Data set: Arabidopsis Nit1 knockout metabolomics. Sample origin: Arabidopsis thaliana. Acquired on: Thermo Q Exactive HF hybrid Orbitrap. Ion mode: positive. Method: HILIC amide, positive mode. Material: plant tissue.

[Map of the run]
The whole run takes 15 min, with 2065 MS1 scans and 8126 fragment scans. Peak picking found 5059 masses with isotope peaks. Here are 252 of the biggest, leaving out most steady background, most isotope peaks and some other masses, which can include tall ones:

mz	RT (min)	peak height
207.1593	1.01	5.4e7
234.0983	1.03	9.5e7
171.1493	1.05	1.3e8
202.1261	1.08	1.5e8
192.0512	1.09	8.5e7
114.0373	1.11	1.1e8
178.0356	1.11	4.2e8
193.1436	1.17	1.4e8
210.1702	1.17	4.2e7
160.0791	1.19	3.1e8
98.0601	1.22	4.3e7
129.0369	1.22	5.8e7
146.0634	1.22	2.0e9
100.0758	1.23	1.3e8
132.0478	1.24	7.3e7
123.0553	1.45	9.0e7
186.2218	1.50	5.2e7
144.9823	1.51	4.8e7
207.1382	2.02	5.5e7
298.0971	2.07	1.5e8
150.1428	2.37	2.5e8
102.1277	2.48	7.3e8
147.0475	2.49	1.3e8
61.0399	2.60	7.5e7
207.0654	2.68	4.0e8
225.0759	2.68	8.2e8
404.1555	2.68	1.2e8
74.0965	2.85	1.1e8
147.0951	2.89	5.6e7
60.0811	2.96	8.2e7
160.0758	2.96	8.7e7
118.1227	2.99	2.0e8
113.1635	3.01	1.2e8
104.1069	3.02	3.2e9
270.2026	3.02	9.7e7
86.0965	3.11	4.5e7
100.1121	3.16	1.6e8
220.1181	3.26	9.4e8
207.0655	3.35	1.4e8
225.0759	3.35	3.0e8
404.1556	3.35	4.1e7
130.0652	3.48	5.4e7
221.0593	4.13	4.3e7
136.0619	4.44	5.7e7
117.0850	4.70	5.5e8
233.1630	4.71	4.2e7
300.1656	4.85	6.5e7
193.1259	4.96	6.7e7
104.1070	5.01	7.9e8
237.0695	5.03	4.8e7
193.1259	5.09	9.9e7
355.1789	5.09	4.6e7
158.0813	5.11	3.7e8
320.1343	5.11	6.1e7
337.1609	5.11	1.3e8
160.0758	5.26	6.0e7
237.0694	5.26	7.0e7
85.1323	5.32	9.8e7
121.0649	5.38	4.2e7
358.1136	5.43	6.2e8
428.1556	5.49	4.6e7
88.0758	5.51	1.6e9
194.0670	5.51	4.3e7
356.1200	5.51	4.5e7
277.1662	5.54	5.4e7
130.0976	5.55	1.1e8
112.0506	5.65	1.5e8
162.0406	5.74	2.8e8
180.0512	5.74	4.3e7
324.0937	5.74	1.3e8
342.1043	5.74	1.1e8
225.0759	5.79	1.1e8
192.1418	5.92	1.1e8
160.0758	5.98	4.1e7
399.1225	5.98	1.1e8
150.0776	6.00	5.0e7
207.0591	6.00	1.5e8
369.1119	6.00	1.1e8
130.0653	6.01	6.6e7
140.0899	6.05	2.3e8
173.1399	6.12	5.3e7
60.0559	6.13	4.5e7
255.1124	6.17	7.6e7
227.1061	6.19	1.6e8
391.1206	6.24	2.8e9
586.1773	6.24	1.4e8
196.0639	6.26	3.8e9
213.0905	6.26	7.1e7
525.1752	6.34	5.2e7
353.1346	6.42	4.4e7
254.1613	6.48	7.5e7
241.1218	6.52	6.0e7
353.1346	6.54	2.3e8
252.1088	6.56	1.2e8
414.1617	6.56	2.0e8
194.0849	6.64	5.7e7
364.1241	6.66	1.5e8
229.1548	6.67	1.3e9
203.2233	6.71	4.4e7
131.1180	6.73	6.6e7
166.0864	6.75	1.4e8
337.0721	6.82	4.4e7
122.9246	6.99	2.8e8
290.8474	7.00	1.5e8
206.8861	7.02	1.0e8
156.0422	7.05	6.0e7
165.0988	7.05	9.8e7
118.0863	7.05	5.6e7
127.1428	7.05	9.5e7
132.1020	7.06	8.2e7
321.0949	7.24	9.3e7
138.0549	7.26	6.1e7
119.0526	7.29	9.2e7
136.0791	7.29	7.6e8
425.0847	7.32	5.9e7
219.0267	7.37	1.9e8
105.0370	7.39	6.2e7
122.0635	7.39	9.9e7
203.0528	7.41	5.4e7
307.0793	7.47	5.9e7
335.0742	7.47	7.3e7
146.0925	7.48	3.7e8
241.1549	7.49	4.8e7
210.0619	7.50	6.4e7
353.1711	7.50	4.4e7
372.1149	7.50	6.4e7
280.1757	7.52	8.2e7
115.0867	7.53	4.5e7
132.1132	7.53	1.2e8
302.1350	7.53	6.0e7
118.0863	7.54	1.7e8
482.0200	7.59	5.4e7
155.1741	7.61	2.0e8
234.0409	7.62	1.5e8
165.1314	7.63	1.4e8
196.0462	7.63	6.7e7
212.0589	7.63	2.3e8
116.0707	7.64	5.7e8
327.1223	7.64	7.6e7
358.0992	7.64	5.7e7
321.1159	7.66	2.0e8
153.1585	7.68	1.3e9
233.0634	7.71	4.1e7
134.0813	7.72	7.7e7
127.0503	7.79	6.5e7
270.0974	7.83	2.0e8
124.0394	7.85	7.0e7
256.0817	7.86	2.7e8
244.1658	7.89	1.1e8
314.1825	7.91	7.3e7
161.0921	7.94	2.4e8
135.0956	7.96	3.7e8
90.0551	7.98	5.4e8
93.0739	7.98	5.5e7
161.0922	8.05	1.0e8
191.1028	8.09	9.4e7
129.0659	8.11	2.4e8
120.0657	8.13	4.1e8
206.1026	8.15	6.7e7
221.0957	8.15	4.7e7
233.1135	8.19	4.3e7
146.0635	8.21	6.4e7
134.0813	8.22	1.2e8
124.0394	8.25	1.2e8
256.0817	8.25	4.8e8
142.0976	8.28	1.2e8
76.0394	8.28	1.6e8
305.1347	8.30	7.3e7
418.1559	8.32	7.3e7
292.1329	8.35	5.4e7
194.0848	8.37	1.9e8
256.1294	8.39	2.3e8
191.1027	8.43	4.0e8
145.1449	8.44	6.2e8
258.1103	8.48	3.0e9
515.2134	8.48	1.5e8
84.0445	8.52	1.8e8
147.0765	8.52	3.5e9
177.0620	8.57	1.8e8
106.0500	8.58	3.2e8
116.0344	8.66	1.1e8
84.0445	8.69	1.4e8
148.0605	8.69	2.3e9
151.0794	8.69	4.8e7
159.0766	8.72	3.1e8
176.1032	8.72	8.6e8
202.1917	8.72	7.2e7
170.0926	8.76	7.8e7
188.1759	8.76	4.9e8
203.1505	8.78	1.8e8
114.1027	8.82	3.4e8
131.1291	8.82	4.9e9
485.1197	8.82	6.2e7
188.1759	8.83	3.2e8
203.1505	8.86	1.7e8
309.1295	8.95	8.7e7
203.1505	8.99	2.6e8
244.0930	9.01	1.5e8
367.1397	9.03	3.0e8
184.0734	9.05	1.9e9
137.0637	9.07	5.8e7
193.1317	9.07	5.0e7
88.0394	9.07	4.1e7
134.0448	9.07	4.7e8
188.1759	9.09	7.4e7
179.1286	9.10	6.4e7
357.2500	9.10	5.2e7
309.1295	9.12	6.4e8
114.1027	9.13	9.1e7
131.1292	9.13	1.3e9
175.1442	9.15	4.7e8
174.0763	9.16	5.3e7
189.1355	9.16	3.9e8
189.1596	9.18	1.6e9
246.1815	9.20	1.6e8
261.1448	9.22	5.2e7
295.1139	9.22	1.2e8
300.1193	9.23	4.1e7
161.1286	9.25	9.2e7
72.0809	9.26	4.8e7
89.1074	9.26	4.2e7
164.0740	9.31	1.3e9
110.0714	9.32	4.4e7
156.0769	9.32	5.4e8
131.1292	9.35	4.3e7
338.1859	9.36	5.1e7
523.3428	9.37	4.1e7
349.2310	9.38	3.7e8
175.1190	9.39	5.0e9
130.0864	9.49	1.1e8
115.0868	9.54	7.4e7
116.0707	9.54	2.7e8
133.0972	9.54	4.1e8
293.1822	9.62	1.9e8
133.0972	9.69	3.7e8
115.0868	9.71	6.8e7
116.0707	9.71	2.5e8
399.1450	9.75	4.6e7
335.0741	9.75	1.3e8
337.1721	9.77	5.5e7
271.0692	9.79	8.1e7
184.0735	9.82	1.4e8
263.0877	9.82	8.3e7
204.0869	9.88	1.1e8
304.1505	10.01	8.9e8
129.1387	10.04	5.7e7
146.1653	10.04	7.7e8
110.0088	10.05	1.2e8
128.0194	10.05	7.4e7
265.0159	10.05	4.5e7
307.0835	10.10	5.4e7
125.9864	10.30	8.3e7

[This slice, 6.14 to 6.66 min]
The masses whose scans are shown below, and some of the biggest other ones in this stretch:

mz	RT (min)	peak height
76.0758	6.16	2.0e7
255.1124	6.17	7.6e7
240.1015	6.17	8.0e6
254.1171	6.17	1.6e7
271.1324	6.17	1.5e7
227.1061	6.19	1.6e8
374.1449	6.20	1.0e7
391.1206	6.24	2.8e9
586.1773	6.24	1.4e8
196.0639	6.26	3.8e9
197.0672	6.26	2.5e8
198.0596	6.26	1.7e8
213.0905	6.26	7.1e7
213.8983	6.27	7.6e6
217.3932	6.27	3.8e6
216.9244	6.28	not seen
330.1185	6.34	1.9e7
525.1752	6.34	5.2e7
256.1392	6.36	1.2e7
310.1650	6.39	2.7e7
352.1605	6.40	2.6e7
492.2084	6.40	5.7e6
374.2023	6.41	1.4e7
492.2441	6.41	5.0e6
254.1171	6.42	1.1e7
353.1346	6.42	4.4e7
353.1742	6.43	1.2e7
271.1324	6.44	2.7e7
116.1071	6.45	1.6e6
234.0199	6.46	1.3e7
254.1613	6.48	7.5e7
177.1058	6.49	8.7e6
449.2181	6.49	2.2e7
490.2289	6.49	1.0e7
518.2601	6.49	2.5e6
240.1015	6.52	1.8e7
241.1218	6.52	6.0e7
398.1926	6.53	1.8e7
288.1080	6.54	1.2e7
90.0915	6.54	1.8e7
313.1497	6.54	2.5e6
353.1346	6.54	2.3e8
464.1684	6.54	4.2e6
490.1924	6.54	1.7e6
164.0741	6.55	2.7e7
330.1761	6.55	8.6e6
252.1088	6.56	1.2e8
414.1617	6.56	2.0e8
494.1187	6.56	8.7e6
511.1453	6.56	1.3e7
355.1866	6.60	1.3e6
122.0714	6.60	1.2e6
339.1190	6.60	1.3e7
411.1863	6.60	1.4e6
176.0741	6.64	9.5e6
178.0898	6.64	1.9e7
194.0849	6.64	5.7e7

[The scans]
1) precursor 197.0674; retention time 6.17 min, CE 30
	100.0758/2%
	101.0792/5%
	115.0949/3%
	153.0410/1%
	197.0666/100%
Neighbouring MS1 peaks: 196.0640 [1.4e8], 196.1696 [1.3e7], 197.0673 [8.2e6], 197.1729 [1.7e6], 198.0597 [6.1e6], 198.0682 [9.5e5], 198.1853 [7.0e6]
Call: Composition C6H14NO4S+; not identified further. What was isolated is the M+1 isotope of that ion.

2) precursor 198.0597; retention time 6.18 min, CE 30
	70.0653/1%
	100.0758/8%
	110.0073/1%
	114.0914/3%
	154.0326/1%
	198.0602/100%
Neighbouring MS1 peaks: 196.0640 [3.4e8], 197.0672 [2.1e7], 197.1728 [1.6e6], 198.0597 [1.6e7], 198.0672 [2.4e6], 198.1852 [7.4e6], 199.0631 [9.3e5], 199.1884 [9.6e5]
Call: Likely 2-morpholin-4-ylethanesulfonyl fluoride, O=S(=O)(F)CCN1CCOCC1 (C6H12FNO3S, [M+H]+).
Structure candidates for C6H12FNO3S [M+H]+, most likely first: 2-morpholin-4-ylethanesulfonyl fluoride, O=S(=O)(F)CCN1CCOCC1: 75%; none of these: 25%
Fragment ions: m/z 70.0653 C4H8N+ loss of C2H5FO3S; m/z 100.0758 C5H10NO+ methylene-morpholinium; m/z 110.0073 C2H5FNOS+ loss of C4H8O2; m/z 114.0914 C6H12NO+ from *CCN1CCOCC1; m/z 154.0326 C4H9FNO2S+ loss of C2H4O; m/z 198.0602 precursor

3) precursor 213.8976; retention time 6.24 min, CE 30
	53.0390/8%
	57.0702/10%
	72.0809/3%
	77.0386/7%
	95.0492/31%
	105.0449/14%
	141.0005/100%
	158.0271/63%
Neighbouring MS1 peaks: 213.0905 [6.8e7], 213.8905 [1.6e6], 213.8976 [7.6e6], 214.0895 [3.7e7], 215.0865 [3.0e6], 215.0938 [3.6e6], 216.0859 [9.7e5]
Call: No formula scored well. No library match. The spectrum may be mixed.

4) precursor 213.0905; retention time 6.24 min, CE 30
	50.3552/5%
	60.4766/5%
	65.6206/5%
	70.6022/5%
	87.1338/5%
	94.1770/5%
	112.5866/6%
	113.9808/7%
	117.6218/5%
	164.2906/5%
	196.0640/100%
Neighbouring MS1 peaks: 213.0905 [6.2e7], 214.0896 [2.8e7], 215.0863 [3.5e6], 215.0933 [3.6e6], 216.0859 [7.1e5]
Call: Composition C6H17N2O4S+; not identified further. This scan alone may not settle the call.
Fragment ions: m/z 196.0640 C6H14NO4S+ loss of NH3

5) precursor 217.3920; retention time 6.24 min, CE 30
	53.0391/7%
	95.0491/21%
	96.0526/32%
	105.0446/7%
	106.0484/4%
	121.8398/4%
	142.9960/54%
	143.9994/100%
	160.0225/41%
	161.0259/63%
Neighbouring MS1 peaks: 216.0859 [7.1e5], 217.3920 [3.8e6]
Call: No formula scored well. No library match.

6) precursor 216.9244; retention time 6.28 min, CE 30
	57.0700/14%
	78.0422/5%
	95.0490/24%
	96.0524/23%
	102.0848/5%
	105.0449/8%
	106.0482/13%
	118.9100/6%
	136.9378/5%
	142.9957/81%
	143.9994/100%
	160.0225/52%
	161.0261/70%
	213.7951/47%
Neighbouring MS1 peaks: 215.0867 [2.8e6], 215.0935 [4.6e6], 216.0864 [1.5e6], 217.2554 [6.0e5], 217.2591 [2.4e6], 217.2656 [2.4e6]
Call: No formula scored well. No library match.

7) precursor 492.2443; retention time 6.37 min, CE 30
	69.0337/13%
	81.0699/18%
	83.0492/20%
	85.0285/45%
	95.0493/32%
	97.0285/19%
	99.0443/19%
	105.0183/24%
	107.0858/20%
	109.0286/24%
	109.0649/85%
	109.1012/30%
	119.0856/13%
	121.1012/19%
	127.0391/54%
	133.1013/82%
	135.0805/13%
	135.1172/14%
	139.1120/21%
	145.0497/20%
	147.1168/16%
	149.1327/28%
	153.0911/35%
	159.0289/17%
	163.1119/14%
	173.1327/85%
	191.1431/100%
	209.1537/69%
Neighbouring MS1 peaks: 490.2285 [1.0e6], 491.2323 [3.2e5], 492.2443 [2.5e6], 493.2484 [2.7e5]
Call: Likely formula C22H34O11 ([M+NH4]+, ion C22H38NO11+).
Fragment ions: m/z 69.0337 C4H5O+; m/z 81.0699 C6H9+; m/z 83.0492 C5H7O+; m/z 85.0285 C4H5O2+; m/z 95.0493 C6H7O+; m/z 97.0285 C5H5O2+; m/z 99.0443 C5H7O2+; m/z 105.0183 C3H5O4+; m/z 107.0858 C8H11+; m/z 109.0286 C6H5O2+; m/z 109.0649 C7H9O+; m/z 109.1012 C8H13+; m/z 119.0856 C9H11+; m/z 121.1012 C9H13+; m/z 127.0391 C6H7O3+; m/z 133.1013 C10H13+; m/z 135.0805 C9H11O+; m/z 135.1172 C10H15+; m/z 139.1120 C9H15O+; m/z 145.0497 C6H9O4+; m/z 147.1168 C11H15+; m/z 149.1327 C11H17+; m/z 153.0911 C9H13O2+; m/z 159.0289 C6H7O5+; m/z 163.1119 C11H15O+; m/z 173.1327 C13H17+; m/z 191.1431 C13H19O+; m/z 209.1537 C13H21O2+

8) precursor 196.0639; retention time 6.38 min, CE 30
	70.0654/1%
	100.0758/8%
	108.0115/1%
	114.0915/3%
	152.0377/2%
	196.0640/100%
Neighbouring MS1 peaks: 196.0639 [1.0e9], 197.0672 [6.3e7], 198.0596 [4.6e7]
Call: Appears at about the same time as scan 4, and together they fit one molecule, C6H13NO4S, as [M+NH4]+ there and [M+H]+ here. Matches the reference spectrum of MES. Formula C6H13NO4S, ion [M+H]+, structure O=S(=O)(O)CCN1CCOCC1. Belongs to Organoheterocyclic compounds / Oxazinanes.
Fragment ions: m/z 70.0654 C4H8N+ loss of C2H6O4S; m/z 100.0758 C5H10NO+ methylene-morpholinium; m/z 108.0115 C2H6NO2S+ loss of C4H8O2; m/z 114.0915 C6H12NO+ from *CCN1CCOCC1; m/z 152.0377 C4H10NO3S+ loss of C2H4O; m/z 196.0640 precursor

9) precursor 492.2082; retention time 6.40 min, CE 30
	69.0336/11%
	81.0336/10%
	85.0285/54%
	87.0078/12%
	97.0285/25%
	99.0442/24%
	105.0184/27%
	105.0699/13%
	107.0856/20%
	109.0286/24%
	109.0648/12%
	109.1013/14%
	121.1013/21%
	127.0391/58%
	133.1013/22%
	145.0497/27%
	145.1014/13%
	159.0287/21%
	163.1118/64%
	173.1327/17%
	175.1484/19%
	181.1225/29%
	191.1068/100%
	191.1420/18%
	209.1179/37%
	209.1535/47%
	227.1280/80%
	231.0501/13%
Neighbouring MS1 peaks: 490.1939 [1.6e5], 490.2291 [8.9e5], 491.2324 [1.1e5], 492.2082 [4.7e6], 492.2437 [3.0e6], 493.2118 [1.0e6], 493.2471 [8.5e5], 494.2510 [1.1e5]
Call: Likely formula C21H30O12 ([M+NH4]+, ion C21H34NO12+).
Fragment ions: m/z 69.0336 C4H5O+; m/z 81.0336 C5H5O+; m/z 85.0285 C4H5O2+; m/z 87.0078 C3H3O3+; m/z 97.0285 C5H5O2+; m/z 99.0442 C5H7O2+; m/z 105.0184 C3H5O4+; m/z 105.0699 C8H9+; m/z 107.0856 C8H11+; m/z 109.0286 C6H5O2+; m/z 109.0648 C7H9O+; m/z 109.1013 C8H13+; m/z 121.1013 C9H13+; m/z 127.0391 C6H7O3+; m/z 133.1013 C10H13+; m/z 145.0497 C6H9O4+; m/z 145.1014 C11H13+; m/z 159.0287 C6H7O5+; m/z 163.1118 C11H15O+; m/z 173.1327 C13H17+; m/z 175.1484 C13H19+; m/z 181.1225 C11H17O2+; m/z 191.1068 C12H15O2+; m/z 209.1179 C12H17O3+; m/z 209.1535 C13H21O2+; m/z 227.1280 C12H19O4+; m/z 231.0501 C9H11O7+

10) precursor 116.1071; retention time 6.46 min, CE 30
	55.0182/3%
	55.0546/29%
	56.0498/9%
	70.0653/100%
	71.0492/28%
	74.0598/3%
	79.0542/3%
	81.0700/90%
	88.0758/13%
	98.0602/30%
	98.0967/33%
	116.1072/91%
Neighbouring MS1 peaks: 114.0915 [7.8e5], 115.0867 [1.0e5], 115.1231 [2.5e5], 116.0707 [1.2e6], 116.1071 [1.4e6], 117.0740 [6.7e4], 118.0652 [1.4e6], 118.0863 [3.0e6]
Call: Composition C6H14NO+; not identified further.
Fragment ions: m/z 55.0546 C4H7+ loss of C2H7NO; m/z 56.0498 C3H6N+ loss of C3H8O; m/z 70.0653 C4H8N+ loss of C2H6O; m/z 71.0492 C4H7O+ loss of C2H7N; m/z 81.0700 C6H9+ loss of H2O + NH3; m/z 88.0758 C4H10NO+ loss of C2H4; m/z 98.0967 C6H12N+ loss of H2O; m/z 116.1072 precursor

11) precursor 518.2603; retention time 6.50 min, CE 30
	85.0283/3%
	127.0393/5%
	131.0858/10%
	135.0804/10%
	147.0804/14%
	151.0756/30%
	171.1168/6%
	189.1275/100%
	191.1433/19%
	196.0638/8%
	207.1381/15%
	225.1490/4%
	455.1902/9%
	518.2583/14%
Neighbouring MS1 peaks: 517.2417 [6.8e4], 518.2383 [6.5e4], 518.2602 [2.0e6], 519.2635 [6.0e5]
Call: Likely formula C24H36O11 ([M+NH4]+, ion C24H40NO11+).
Fragment ions: m/z 127.0393 C6H7O3+; m/z 131.0858 C10H11+; m/z 135.0804 C9H11O+; m/z 147.0804 C10H11O+; m/z 151.0756 C9H11O2+; m/z 171.1168 C13H15+; m/z 189.1275 C13H17O+; m/z 191.1433 C13H19O+; m/z 207.1381 C13H19O2+; m/z 455.1902 C22H31O10+; m/z 518.2583 precursor

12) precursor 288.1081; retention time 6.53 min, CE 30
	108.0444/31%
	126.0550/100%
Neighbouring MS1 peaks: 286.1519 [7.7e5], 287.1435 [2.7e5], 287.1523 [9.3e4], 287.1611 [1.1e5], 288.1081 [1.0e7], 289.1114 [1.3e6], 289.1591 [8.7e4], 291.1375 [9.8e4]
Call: Likely formula C12H17NO7 ([M+H]+, ion C12H18NO7+).
Fragment ions: m/z 108.0444 C6H6NO+ loss of C6H12O6; m/z 126.0550 C6H8NO2+ loss of C6H10O5

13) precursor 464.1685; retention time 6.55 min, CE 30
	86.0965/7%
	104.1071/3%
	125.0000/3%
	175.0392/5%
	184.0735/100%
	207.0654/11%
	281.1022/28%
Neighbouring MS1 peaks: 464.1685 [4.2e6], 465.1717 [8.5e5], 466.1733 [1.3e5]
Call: Likely formula C19H30NO10P ([M+H]+, ion C19H31NO10P+). Class: Glycerophospholipids.
Structure candidates for C19H30NO10P [M+H]+, most likely first: COc1cc(C=CC(=O)OC(CO)COP(=O)([O-])OCC[N+](C)(C)C)cc(OC)c1O (in silico): 12%; COc1cc(C=CC(=O)OCC(O)COP(=O)([O-])OCC[N+](C)(C)C)cc(OC)c1O (in silico): 8%; none of these: 80%
Fragment ions: m/z 86.0965 C5H12N+; m/z 175.0392 C10H7O3+; m/z 184.0735 C5H15NO4P+; m/z 207.0654 C11H11O4+; m/z 281.1022 C14H17O6+ loss of C5H14NO4P

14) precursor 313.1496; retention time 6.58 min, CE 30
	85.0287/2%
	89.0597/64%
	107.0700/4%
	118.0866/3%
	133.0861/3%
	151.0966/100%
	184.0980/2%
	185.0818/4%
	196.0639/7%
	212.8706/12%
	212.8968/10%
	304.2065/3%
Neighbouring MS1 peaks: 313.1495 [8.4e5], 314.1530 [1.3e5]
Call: Likely formula C12H24O9 ([M+H]+, ion C12H25O9+).
Structure candidates for C12H24O9 [M+H]+, most likely first: OCCOCCOCCOC1OC(CO)C(O)C(O)C1O (in silico): 20%; none of these: 80%
Fragment ions: m/z 89.0597 C4H9O2+; m/z 151.0966 C6H15O4+ loss of C6H10O5

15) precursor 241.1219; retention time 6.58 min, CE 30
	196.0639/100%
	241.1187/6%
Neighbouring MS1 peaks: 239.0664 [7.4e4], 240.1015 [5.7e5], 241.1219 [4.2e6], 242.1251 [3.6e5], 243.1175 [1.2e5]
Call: Composition C8H21N2O4S+; not identified further. This scan alone may not settle the call.
Fragment ions: m/z 196.0639 C6H14NO4S+ loss of C2H7N

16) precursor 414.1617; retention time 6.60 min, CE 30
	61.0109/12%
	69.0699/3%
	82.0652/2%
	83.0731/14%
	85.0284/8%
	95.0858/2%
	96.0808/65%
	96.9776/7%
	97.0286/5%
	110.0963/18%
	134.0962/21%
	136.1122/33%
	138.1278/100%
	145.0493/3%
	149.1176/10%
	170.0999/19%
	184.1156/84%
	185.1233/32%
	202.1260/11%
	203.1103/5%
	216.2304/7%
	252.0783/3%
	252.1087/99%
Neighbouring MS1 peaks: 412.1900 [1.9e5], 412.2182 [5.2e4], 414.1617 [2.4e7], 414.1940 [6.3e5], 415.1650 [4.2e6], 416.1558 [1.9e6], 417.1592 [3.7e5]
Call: Likely formula C16H31NO7S2 ([M+H]+, ion C16H32NO7S2+). Class: Organooxygen compounds.
Structure candidates for C16H31NO7S2 [M+H]+, most likely first: CS(=O)CCCCCCCCC(=NO)SC1OC(CO)C(O)C(O)C1O: 15%; none of these: 85%
Fragment ions: m/z 61.0109 C2H5S+; m/z 85.0284 C4H5O2+; m/z 96.0808 C6H10N+; m/z 96.9776 CH5OS2+; m/z 97.0286 C5H5O2+; m/z 110.0963 C7H12N+; m/z 134.0962 C9H12N+; m/z 136.1122 C9H14N+; m/z 138.1278 C9H16N+; m/z 149.1176 C7H17O3+; m/z 170.0999 C9H16NS+; m/z 184.1156 C10H18NS+; m/z 202.1260 C10H20NOS+; m/z 203.1103 C10H19O2S+; m/z 252.1087 C10H22NO2S2+ loss of C6H10O5

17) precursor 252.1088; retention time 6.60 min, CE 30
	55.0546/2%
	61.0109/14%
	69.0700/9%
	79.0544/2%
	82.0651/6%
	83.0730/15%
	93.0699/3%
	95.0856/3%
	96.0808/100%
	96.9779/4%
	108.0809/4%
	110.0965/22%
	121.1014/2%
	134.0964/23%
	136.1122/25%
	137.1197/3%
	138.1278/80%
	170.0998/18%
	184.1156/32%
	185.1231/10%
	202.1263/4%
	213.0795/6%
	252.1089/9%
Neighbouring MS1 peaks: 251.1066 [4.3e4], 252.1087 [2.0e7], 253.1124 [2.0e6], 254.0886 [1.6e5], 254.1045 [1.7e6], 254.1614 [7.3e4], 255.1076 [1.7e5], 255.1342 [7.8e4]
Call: Elutes with scan 16, whose fragments include this mass, so it may be a piece broken off in the ion source. Going by this scan only: Tentative composition C10H22NO2S2+. This ion alone may not settle the call.
Fragment ions: m/z 61.0109 C2H5S+ loss of C8H17NO2S; m/z 69.0700 C5H9+ loss of C5H13NO2S2; m/z 82.0651 C5H8N+; m/z 96.0808 C6H10N+; m/z 96.9779 CH5OS2+ loss of C9H17NO; m/z 110.0965 C7H12N+; m/z 134.0964 C9H12N+; m/z 136.1122 C9H14N+; m/z 138.1278 C9H16N+; m/z 170.0998 C9H16NS+; m/z 184.1156 C10H18NS+; m/z 202.1263 C10H20NOS+ loss of H2OS; m/z 252.1089 precursor

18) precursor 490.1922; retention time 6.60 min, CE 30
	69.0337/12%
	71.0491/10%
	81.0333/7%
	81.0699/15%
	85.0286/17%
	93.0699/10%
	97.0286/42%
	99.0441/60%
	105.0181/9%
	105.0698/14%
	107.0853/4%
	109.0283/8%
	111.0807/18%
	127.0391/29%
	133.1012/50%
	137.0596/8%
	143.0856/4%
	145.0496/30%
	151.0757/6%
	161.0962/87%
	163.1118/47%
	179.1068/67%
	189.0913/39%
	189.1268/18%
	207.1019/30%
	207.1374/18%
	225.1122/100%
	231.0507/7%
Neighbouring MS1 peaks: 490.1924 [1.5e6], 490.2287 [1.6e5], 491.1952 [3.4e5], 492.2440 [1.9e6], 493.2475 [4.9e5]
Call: Likely formula C21H28O12 ([M+NH4]+, ion C21H32NO12+).
Fragment ions: m/z 69.0337 C4H5O+; m/z 71.0491 C4H7O+; m/z 81.0333 C5H5O+; m/z 81.0699 C6H9+; m/z 85.0286 C4H5O2+; m/z 93.0699 C7H9+; m/z 97.0286 C5H5O2+; m/z 99.0441 C5H7O2+; m/z 105.0181 C3H5O4+; m/z 105.0698 C8H9+; m/z 109.0283 C6H5O2+; m/z 111.0807 C7H11O+; m/z 127.0391 C6H7O3+; m/z 133.1012 C10H13+; m/z 137.0596 C8H9O2+; m/z 143.0856 C11H11+; m/z 145.0496 C6H9O4+; m/z 151.0757 C9H11O2+; m/z 161.0962 C11H13O+; m/z 163.1118 C11H15O+; m/z 179.1068 C11H15O2+; m/z 189.0913 C12H13O2+; m/z 189.1268 C13H17O+; m/z 207.1019 C12H15O3+; m/z 207.1374 C13H19O2+; m/z 225.1122 C12H17O4+; m/z 231.0507 C9H11O7+

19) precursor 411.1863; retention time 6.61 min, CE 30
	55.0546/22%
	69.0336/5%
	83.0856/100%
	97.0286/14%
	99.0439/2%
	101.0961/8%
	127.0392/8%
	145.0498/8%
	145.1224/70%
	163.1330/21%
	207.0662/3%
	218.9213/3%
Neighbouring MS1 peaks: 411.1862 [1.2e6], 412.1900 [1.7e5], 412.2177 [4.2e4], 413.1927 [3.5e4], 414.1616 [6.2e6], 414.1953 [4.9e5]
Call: Likely formula C17H30O11 ([M+H]+, ion C17H31O11+).
Fragment ions: m/z 55.0546 C4H7+; m/z 69.0336 C4H5O+; m/z 83.0856 C6H11+; m/z 97.0286 C5H5O2+; m/z 101.0961 C6H13O+; m/z 127.0392 C6H7O3+; m/z 145.0498 C6H9O4+; m/z 145.1224 C8H17O2+; m/z 163.1330 C8H19O3+

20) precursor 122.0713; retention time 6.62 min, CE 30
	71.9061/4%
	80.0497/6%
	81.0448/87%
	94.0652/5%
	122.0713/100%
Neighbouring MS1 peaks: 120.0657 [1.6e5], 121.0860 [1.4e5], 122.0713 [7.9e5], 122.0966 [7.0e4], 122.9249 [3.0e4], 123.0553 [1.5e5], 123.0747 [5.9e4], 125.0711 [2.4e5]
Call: Composition C6H8N3+; not identified further.
Fragment ions: m/z 80.0497 C5H6N+ loss of CH2N2; m/z 81.0448 C4H5N2+ loss of C2H3N; m/z 122.0713 precursor

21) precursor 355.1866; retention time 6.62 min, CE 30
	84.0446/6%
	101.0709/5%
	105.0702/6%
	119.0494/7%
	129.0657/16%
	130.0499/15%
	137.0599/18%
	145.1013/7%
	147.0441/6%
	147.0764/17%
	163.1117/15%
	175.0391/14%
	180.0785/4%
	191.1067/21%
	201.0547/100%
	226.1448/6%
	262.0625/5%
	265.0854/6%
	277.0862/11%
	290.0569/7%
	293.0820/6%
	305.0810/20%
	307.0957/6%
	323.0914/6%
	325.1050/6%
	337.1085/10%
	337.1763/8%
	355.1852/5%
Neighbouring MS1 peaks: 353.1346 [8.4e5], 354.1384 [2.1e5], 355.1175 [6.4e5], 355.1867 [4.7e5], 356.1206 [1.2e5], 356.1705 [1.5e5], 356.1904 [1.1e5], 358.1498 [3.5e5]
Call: Composition C17H27N2O6+; not identified further. This scan alone may not settle the call. The spectrum may be mixed.

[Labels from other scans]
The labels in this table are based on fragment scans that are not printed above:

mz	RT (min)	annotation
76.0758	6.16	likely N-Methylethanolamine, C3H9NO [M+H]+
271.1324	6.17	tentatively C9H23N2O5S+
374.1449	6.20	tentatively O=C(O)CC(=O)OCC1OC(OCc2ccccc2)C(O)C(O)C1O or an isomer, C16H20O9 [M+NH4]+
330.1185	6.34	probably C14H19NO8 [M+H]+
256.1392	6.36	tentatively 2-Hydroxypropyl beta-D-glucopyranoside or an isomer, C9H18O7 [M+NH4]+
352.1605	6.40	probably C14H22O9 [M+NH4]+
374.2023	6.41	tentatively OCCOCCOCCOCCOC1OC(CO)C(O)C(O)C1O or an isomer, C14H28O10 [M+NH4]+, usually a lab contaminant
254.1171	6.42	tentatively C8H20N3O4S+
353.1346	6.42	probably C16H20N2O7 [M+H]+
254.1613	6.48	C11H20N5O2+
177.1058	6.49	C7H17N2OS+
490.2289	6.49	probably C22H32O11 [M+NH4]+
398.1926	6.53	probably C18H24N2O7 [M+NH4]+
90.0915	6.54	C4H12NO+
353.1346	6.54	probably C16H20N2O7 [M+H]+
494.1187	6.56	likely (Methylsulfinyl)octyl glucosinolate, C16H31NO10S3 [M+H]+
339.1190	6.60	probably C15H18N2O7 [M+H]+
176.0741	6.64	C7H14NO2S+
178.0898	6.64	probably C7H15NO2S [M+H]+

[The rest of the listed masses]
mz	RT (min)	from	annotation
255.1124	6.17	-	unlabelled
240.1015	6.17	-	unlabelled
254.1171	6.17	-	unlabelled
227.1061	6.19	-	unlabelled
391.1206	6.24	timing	probably [2M+H]+ of the molecule that gives 196.0639 (putatively MES), usually a lab contaminant
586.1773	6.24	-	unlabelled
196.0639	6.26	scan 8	putatively MES, C6H13NO4S [M+H]+, usually a lab contaminant
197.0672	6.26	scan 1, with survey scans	probably an isotope peak of 196.0639
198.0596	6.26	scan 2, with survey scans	probably an isotope peak of 196.0639, and not the ion that its scan alone suggests
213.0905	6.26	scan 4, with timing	probably [M+NH4]+ of the molecule that gives 196.0639 (putatively MES), usually a lab contaminant
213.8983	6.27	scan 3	unlabelled
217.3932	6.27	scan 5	unlabelled
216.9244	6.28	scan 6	unlabelled
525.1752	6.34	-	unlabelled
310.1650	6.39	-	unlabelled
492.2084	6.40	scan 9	probably C21H30O12 [M+NH4]+
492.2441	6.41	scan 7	probably C22H34O11 [M+NH4]+
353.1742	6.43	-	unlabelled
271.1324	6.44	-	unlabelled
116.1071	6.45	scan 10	C6H14NO+
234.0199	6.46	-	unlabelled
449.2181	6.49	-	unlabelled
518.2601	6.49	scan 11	probably C24H36O11 [M+NH4]+
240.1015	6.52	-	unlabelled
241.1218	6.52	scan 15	probably C8H21N2O4S+
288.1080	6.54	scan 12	probably C12H17NO7 [M+H]+
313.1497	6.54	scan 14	probably C12H24O9 [M+H]+
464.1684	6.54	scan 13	probably C19H30NO10P [M+H]+
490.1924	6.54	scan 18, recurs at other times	probably C21H28O12 [M+NH4]+ (perhaps background, or a peak's tail)
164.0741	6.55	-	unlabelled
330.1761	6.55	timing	probably [M+NH4]+ of the molecule that gives 313.1497 (C12H24O9)
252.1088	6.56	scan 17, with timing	C10H22NO2S2+, probably an in-source fragment of the molecule that gives 414.1617 (C16H31NO7S2)
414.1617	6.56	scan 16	probably C16H31NO7S2 [M+H]+
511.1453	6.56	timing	probably [M+NH4]+ of the molecule that gives 494.1187 (likely (Methylsulfinyl)octyl glucosinolate)
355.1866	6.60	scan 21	probably C17H27N2O6+ (the spectrum may be mixed)
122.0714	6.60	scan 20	C6H8N3+
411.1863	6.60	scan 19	probably C17H30O11 [M+H]+
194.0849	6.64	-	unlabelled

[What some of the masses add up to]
- At 6.26 min, 3 masses probably come from one molecule, putatively MES (C6H13NO4S), usually a lab contaminant: 196.0639 [M+H]+, 213.0905 [M+NH4]+ and 391.1206 [2M+H]+.
- At 6.54 min, 2 masses probably come from one molecule, C12H24O9: 313.1497 [M+H]+ and 330.1761 [M+NH4]+.
- At 6.56 min, 2 masses probably come from one molecule, likely (Methylsulfinyl)octyl glucosinolate (C16H31NO10S3): 494.1187 [M+H]+ and 511.1453 [M+NH4]+.
- At 6.56 min, 2 masses probably come from one molecule, C16H31NO7S2: 414.1617 [M+H]+ and 252.1088 fragment.